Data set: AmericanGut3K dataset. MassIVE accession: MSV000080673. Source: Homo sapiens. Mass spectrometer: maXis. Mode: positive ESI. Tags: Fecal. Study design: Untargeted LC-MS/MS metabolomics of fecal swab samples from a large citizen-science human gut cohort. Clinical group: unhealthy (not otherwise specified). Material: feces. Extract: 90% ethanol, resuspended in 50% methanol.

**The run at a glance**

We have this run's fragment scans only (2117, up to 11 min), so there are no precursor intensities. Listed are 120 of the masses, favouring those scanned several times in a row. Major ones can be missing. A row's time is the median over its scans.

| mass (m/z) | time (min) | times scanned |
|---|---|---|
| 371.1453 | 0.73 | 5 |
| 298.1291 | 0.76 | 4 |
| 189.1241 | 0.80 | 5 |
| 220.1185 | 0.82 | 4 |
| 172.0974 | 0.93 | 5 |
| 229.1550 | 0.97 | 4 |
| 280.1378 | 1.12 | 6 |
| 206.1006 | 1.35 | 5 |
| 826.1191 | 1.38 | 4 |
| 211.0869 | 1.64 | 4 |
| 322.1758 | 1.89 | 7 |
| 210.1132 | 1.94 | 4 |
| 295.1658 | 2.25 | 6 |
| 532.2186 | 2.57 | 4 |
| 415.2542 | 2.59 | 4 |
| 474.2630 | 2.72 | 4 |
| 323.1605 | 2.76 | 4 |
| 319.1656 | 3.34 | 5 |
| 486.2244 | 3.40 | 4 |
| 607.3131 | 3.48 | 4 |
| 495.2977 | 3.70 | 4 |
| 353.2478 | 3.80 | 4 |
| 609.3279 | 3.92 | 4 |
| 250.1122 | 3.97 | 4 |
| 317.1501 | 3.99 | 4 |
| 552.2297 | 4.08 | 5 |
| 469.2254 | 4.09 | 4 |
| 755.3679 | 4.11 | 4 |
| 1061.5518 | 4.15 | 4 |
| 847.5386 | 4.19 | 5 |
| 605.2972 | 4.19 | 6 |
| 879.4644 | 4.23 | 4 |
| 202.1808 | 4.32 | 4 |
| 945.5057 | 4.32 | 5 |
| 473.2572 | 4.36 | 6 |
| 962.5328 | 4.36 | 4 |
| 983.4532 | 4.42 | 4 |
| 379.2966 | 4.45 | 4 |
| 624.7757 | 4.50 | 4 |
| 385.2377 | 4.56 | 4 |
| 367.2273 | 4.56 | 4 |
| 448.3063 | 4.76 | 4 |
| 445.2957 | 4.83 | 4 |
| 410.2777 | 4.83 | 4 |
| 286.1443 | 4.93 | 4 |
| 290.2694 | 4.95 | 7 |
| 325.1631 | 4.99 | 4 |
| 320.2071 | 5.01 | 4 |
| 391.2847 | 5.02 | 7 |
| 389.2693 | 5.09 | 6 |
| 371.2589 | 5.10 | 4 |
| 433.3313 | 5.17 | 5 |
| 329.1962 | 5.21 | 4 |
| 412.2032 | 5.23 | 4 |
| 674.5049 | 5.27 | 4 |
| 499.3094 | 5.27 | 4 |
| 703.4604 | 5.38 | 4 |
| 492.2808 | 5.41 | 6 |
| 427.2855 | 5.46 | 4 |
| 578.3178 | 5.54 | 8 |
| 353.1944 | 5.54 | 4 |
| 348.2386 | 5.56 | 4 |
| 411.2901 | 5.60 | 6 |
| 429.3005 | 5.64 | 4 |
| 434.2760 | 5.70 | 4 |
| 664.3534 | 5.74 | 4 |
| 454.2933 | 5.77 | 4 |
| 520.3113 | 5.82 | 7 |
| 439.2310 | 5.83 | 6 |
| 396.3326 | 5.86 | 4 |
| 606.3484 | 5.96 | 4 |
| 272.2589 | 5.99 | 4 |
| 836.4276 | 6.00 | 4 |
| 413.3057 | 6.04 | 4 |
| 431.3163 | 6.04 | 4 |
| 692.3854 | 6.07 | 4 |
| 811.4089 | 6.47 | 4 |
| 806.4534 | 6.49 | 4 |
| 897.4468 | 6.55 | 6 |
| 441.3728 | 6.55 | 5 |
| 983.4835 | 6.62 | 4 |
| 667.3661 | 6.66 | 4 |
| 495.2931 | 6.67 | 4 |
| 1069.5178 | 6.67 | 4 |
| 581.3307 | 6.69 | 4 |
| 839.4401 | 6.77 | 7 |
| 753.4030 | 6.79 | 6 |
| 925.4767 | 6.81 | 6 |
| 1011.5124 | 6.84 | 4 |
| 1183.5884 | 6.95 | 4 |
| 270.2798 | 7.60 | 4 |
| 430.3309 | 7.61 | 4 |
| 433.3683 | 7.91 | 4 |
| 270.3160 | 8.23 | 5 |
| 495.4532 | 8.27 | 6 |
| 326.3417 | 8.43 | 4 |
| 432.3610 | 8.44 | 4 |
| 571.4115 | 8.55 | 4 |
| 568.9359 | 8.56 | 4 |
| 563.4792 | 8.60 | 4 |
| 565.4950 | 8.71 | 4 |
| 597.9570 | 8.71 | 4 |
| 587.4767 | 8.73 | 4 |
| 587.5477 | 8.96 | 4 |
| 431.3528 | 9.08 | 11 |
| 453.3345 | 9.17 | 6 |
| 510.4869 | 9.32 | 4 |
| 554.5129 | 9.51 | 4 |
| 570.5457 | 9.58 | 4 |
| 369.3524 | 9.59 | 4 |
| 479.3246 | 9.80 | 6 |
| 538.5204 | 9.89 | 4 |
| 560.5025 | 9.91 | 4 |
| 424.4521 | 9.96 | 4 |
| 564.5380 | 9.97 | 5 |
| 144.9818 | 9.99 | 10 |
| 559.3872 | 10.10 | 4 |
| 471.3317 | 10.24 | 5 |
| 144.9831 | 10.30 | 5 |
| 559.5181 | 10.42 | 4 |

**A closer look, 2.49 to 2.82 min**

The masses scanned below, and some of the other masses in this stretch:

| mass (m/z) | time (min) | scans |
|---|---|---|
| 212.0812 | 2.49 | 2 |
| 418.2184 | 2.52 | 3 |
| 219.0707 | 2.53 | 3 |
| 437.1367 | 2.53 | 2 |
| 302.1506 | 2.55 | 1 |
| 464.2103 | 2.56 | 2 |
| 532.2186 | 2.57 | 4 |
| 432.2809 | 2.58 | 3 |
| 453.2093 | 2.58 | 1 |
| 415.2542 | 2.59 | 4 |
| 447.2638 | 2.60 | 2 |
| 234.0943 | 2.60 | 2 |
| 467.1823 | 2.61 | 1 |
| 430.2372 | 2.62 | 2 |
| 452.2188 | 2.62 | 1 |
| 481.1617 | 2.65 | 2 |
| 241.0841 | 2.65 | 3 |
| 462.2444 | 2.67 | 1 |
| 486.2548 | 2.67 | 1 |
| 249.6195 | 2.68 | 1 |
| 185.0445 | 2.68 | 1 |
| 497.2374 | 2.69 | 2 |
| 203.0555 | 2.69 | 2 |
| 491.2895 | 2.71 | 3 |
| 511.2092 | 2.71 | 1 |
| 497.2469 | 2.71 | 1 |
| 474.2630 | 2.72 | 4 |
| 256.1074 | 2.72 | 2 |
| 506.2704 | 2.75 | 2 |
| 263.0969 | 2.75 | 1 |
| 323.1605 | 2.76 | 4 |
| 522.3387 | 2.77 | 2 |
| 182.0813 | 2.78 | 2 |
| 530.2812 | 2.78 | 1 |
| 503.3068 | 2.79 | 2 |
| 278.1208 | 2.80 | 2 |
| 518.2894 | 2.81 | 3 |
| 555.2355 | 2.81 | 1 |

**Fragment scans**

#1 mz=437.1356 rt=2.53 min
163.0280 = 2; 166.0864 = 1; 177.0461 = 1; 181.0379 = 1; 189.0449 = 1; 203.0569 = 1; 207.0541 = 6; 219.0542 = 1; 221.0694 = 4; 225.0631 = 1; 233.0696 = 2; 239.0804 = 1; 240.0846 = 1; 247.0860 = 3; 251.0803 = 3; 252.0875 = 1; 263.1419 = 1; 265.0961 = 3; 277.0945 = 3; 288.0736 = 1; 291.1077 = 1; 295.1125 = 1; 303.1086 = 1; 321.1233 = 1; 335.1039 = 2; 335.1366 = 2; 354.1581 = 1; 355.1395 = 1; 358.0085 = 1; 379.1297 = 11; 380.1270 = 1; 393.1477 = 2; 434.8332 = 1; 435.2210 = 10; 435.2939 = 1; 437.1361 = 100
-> Reads as metal adduct ion. (p = 0.59)

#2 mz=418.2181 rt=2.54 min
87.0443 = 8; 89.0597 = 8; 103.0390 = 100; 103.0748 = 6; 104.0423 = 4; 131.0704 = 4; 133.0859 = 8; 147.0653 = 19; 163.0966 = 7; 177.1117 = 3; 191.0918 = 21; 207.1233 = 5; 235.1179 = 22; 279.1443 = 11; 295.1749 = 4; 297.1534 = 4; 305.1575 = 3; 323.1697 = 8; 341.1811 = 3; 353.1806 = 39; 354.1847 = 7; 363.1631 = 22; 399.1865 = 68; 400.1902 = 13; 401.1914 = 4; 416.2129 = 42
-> Small ions: 103.0390 C4H7O3+, 89.0597 C4H9O2+, 87.0443 C4H7O2+.

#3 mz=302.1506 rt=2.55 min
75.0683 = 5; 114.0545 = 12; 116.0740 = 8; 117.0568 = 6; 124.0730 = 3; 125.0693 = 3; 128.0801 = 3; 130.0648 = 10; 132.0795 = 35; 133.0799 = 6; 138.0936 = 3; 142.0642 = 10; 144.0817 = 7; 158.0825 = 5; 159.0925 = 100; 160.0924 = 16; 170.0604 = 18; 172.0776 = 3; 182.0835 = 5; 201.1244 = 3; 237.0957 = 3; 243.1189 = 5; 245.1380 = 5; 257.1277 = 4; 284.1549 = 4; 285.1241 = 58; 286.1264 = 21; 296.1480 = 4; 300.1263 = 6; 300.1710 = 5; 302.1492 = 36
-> Composition C16H20N3O3+; not identified further. A better scan would help confirm this.

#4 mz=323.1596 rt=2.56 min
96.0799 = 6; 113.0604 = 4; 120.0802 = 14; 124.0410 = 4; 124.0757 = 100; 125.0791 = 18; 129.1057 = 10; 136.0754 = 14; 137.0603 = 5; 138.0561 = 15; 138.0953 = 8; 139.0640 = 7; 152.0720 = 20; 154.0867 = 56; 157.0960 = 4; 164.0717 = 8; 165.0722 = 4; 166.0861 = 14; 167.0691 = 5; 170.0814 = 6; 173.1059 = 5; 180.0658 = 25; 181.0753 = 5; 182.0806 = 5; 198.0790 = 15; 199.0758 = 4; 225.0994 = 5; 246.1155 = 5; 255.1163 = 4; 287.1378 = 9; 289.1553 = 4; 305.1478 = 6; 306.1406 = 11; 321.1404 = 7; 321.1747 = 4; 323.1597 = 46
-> Likely formula C16H22N2O5 ([M+H]+, ion C16H23N2O5+). (p = 0.73).
Structure candidates for C16H22N2O5 [M+H]+, most likely first: COc1ccc(NC(=O)C(=O)NCC2(O)CCCC2)c(OC)c1: 13% | COc1ccc(OC)c(NC(=O)C(=O)NCC2(O)CCCC2)c1: 10% | COc1ccc(NC(=O)C(=O)NCC(C)(O)C2CC2)c(OC)c1: 9% | COc1ccc(OC)c(NC(=O)C(=O)NCC(C)(O)C2CC2)c1: 8% | COc1ccc(NC(=O)C(=O)NCC(C)(O)C2CC2)cc1OC: 4% | not listed: 56%
Peaks: m/z 323.1597 C16H23N2O5+ (precursor) | m/z 305.1478 C16H21N2O4+ | m/z 287.1378 C16H19N2O3+ | m/z 199.0758 C13H11O2+ | m/z 182.0806 C9H12NO3+ | m/z 180.0658 C9H10NO3+ | m/z 173.1059 C11H13N2+ | m/z 170.0814 C8H12NO3+ | m/z 167.0691 C9H11O3+ | m/z 166.0861 C9H12NO2+ | m/z 157.0960 C7H13N2O2+ | m/z 154.0867 C8H12NO2+ | m/z 137.0603 C8H9O2+ | m/z 136.0754 C8H10NO+ | m/z 124.0757 C7H10NO+ | m/z 120.0802 C8H10N+ | m/z 96.0799 C6H10N+

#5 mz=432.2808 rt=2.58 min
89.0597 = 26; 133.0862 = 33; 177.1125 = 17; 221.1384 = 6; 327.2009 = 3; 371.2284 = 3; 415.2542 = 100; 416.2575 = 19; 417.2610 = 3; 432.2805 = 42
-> Likely Nonaethylene glycol, OCCOCCOCCOCCOCCOCCOCCOCCOCCO (C18H38O10, [M+NH4]+). (p = 0.87).
Structure candidates for C18H38O10 [M+NH4]+, most likely first: Nonaethylene glycol, OCCOCCOCCOCCOCCOCCOCCOCCOCCO: 87% | not listed: 13%
Peaks: m/z 432.2805 C18H42NO10+ (precursor) | m/z 415.2542 C18H39O10+ | m/z 221.1384 C10H21O5+ (*CCOCCOCCOCCOCCO) | m/z 177.1125 C8H17O4+ (*CCOCCOCCOCCO) | m/z 89.0597 C4H9O2+ (*CCOCCO)

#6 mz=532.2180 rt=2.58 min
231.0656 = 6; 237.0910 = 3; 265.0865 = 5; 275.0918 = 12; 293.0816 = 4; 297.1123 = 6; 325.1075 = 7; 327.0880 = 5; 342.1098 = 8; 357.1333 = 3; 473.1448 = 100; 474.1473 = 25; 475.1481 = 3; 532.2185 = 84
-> Losses from the precursor: C3H9N to 473.1448. Candidate ion formulas, none certain: C27H34NO10+ 0.39.

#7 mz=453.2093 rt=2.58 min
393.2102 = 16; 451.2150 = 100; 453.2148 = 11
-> Comes out with scan 5, and together they fit one molecule, C18H38O10, as [M+NH4]+ there and [M+K]+ here. So this ion is probably C18H38KO10+.

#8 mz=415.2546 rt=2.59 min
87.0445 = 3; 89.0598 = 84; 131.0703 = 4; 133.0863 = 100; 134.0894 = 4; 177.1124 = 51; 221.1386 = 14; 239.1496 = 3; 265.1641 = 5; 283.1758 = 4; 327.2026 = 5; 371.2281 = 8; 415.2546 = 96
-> Comes out with scan 5, and together they fit one molecule, C18H38O10, as [M+NH4]+ there and [M+H]+ here. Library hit: Nonaethylene glycol; C18H38O10; [M+H]+; OCCOCCOCCOCCOCCOCCOCCOCCOCCO.
Peaks: m/z 415.2546 C18H39O10+ (precursor) | m/z 371.2281 C16H35O9+ | m/z 327.2026 C14H31O8+ (*OCCOCCOCCOCCOCCOCCOCCO) | m/z 283.1758 C12H27O7+ (*OCCOCCOCCOCCOCCOCCO) | m/z 265.1641 C12H25O6+ (*CCOCCOCCOCCOCCOCCO) | m/z 239.1496 C10H23O6+ (*OCCOCCOCCOCCOCCO) | m/z 221.1386 C10H21O5+ (*CCOCCOCCOCCOCCO) | m/z 177.1124 C8H17O4+ (*CCOCCOCCOCCO) | m/z 131.0703 C6H11O3+ | m/z 89.0598 C4H9O2+ (*CCOCCO) | m/z 87.0445 C4H7O2+

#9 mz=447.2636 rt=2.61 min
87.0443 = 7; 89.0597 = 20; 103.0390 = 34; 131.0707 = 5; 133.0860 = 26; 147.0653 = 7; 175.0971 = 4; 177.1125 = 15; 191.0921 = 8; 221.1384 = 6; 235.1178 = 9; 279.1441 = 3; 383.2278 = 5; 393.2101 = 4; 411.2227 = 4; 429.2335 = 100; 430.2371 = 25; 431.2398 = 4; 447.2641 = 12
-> Small ions: 103.0390 C4H7O3+, 89.0597 C4H9O2+, 87.0443 C4H7O2+.

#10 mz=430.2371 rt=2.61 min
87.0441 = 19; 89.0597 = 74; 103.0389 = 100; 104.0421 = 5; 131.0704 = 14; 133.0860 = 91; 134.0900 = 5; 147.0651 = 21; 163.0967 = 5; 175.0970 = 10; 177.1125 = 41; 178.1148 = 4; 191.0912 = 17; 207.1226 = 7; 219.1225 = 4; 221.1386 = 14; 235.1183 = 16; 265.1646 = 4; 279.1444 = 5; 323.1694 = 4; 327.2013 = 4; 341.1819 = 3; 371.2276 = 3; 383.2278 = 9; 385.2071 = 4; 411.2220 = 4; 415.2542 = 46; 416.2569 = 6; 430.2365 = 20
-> Small ions: 131.0704 C6H11O3+, 103.0389 C4H7O3+, 89.0597 C4H9O2+, 87.0441 C4H7O2+.

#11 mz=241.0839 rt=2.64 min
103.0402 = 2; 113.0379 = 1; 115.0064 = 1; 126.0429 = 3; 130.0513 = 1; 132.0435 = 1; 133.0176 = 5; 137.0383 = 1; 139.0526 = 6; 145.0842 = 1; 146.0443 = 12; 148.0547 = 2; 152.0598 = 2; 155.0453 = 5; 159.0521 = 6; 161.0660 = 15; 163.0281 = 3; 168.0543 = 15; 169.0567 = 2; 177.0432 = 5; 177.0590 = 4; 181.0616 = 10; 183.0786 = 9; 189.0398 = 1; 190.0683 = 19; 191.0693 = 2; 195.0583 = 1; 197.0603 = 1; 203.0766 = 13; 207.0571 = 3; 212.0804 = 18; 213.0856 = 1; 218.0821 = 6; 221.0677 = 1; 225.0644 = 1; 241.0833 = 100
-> Losses from the precursor: C2H4O2 to 181.0616. Small ions: 113.0379 C9H5+.

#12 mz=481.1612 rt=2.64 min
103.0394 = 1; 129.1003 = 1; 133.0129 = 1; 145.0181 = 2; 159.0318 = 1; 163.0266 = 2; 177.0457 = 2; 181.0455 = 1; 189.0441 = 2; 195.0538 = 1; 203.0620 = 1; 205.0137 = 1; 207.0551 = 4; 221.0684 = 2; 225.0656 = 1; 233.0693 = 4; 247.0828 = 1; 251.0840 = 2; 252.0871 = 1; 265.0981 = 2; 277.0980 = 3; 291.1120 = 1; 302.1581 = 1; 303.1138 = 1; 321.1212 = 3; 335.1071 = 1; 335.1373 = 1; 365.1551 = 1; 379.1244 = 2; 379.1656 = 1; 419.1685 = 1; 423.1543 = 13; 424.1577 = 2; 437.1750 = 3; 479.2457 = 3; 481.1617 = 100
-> Reads as metal adduct ion. (p = 0.63)

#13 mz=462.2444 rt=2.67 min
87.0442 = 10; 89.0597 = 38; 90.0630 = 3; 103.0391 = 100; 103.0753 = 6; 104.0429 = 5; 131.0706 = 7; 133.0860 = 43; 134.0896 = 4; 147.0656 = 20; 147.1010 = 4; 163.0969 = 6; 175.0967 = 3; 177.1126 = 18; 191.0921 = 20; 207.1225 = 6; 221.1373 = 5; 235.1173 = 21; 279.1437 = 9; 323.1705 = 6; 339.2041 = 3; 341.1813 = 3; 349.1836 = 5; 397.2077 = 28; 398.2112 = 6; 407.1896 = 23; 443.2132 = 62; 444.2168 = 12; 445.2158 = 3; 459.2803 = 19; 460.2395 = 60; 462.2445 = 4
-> Small ions: 131.0706 C6H11O3+, 103.0391 C4H7O3+, 89.0597 C4H9O2+, 87.0442 C4H7O2+.

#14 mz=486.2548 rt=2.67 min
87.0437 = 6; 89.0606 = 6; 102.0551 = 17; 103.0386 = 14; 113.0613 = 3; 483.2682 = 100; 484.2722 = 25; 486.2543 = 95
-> Tentative composition C21H36N5O8+. The call may need more than this one scan.

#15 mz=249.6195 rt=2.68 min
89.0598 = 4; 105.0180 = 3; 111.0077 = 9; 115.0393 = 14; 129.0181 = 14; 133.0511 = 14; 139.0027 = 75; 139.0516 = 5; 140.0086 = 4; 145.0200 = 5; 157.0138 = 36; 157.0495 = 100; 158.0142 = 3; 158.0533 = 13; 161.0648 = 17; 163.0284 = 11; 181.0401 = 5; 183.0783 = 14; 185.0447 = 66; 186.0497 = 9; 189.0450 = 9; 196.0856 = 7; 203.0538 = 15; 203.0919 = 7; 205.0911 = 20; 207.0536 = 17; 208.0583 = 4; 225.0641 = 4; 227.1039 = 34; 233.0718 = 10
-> No confident match or formula.

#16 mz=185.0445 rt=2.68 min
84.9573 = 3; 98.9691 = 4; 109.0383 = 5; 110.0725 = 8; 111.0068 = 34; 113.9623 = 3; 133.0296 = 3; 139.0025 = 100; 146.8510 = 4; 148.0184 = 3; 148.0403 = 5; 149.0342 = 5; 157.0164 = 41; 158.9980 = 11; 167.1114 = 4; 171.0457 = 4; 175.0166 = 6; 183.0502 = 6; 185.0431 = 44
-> Composition C8H9O5+; not identified further. Another ion of the same compound would help confirm this. (p = 0.98).
Peaks: m/z 185.0431 C8H9O5+ (precursor) | m/z 111.0068 C5H3O3+

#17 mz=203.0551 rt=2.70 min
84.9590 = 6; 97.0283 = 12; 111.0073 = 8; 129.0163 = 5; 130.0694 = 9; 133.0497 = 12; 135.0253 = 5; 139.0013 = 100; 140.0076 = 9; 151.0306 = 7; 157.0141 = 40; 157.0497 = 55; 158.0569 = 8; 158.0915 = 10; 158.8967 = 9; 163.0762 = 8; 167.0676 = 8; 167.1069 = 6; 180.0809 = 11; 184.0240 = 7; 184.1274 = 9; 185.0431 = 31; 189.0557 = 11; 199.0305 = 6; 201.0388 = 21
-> Likely formula C8H10O6 ([M+H]+, ion C8H11O6+). (p = 0.85). Likely class: Carboxylic acids and derivatives.
Peaks: m/z 185.0431 C8H9O5+ | m/z 157.0497 C7H9O4+ | m/z 133.0497 C5H9O4+ | m/z 111.0073 C5H3O3+ | m/z 97.0283 C5H5O2+

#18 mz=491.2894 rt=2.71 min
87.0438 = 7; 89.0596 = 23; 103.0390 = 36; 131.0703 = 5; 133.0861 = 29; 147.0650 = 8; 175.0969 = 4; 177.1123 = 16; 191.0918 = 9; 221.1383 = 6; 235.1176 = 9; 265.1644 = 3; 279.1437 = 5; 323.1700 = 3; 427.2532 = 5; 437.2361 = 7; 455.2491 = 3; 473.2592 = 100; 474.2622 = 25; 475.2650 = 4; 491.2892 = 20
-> Tentative composition C28H44O5P+. The call may need more than this one scan.

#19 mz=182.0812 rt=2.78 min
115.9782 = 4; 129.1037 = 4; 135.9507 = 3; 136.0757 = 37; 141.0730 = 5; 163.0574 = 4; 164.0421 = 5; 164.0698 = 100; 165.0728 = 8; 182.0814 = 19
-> Likely formula C9H11NO3 ([M+H]+, ion C9H12NO3+). (p = 0.98).
Peaks: m/z 182.0814 C9H12NO3+ (precursor) | m/z 164.0698 C9H10NO2+ | m/z 136.0757 C8H10NO+

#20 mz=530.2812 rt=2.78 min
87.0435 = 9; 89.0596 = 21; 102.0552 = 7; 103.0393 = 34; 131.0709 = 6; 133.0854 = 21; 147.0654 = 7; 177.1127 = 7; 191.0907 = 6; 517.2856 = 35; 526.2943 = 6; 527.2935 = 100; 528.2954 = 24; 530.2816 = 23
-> Small ions: 131.0709 C6H11O3+, 103.0393 C4H7O3+, 102.0552 C4H8NO2+, 89.0596 C4H9O2+, 87.0435 C4H7O2+.

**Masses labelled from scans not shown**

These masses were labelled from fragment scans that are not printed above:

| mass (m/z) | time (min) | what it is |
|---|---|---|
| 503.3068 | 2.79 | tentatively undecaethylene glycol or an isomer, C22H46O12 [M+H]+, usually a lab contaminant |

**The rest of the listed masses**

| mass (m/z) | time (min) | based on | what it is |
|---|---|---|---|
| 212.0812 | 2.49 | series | likely a PEG-type polymer or detergent, in a series with steps of C2H4O |
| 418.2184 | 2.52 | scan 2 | not assigned |
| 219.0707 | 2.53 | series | likely a PEG-type polymer or detergent, in a series with steps of C2H4O |
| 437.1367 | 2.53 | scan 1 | probably a metal adduct ion |
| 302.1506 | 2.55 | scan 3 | probably C16H20N3O3+ |
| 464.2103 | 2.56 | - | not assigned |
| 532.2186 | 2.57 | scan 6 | not assigned |
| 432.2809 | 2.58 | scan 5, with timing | probably [M+NH4]+ of the molecule that gives 415.2542 (putatively Nonaethylene glycol), usually a lab contaminant |
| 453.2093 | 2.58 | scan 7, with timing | probably [M+K]+ of the molecule that gives 415.2542 (putatively Nonaethylene glycol), usually a lab contaminant |
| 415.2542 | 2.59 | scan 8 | putatively Nonaethylene glycol, C18H38O10 [M+H]+, usually a lab contaminant |
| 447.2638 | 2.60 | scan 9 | not assigned |
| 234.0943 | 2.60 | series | likely a PEG-type polymer or detergent, in a series with steps of C2H4O |
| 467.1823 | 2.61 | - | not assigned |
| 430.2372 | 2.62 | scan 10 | not assigned |
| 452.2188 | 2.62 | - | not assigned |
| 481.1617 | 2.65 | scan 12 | probably a metal adduct ion |
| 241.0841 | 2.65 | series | likely a PEG-type polymer or detergent, in a series with steps of C2H4O |
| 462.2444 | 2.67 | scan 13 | not assigned |
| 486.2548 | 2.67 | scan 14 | tentatively C21H36N5O8+ |
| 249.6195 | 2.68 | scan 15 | not assigned |
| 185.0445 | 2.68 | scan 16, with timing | probably [M+H-H2O]+ of the molecule that gives 203.0555 (C8H10O6) |
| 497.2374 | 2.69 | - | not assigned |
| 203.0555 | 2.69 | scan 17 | probably C8H10O6 [M+H]+ |
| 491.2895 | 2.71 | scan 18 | tentatively C28H44O5P+ |
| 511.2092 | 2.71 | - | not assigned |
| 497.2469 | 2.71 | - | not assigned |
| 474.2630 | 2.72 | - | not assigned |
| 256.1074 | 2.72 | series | likely a PEG-type polymer or detergent, in a series with steps of C2H4O |
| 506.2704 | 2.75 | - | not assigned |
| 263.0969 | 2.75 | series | likely a PEG-type polymer or detergent, in a series with steps of C2H4O |
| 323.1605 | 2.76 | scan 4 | probably C16H22N2O5 [M+H]+ |
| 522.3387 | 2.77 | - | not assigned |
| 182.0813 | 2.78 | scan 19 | probably C9H11NO3 [M+H]+ |
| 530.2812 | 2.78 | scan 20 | not assigned |
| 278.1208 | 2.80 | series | likely a PEG-type polymer or detergent, in a series with steps of C2H4O |
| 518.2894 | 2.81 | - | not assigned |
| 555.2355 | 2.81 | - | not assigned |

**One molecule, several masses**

- At 2.59 min, 3 masses probably come from one molecule, putatively Nonaethylene glycol (C18H38O10), usually a lab contaminant: 415.2542 [M+H]+, 432.2809 [M+NH4]+ and 453.2093 [M+K]+.
- At 2.69 min, 2 masses probably come from one molecule, C8H10O6: 203.0555 [M+H]+ and 185.0445 [M+H-H2O]+.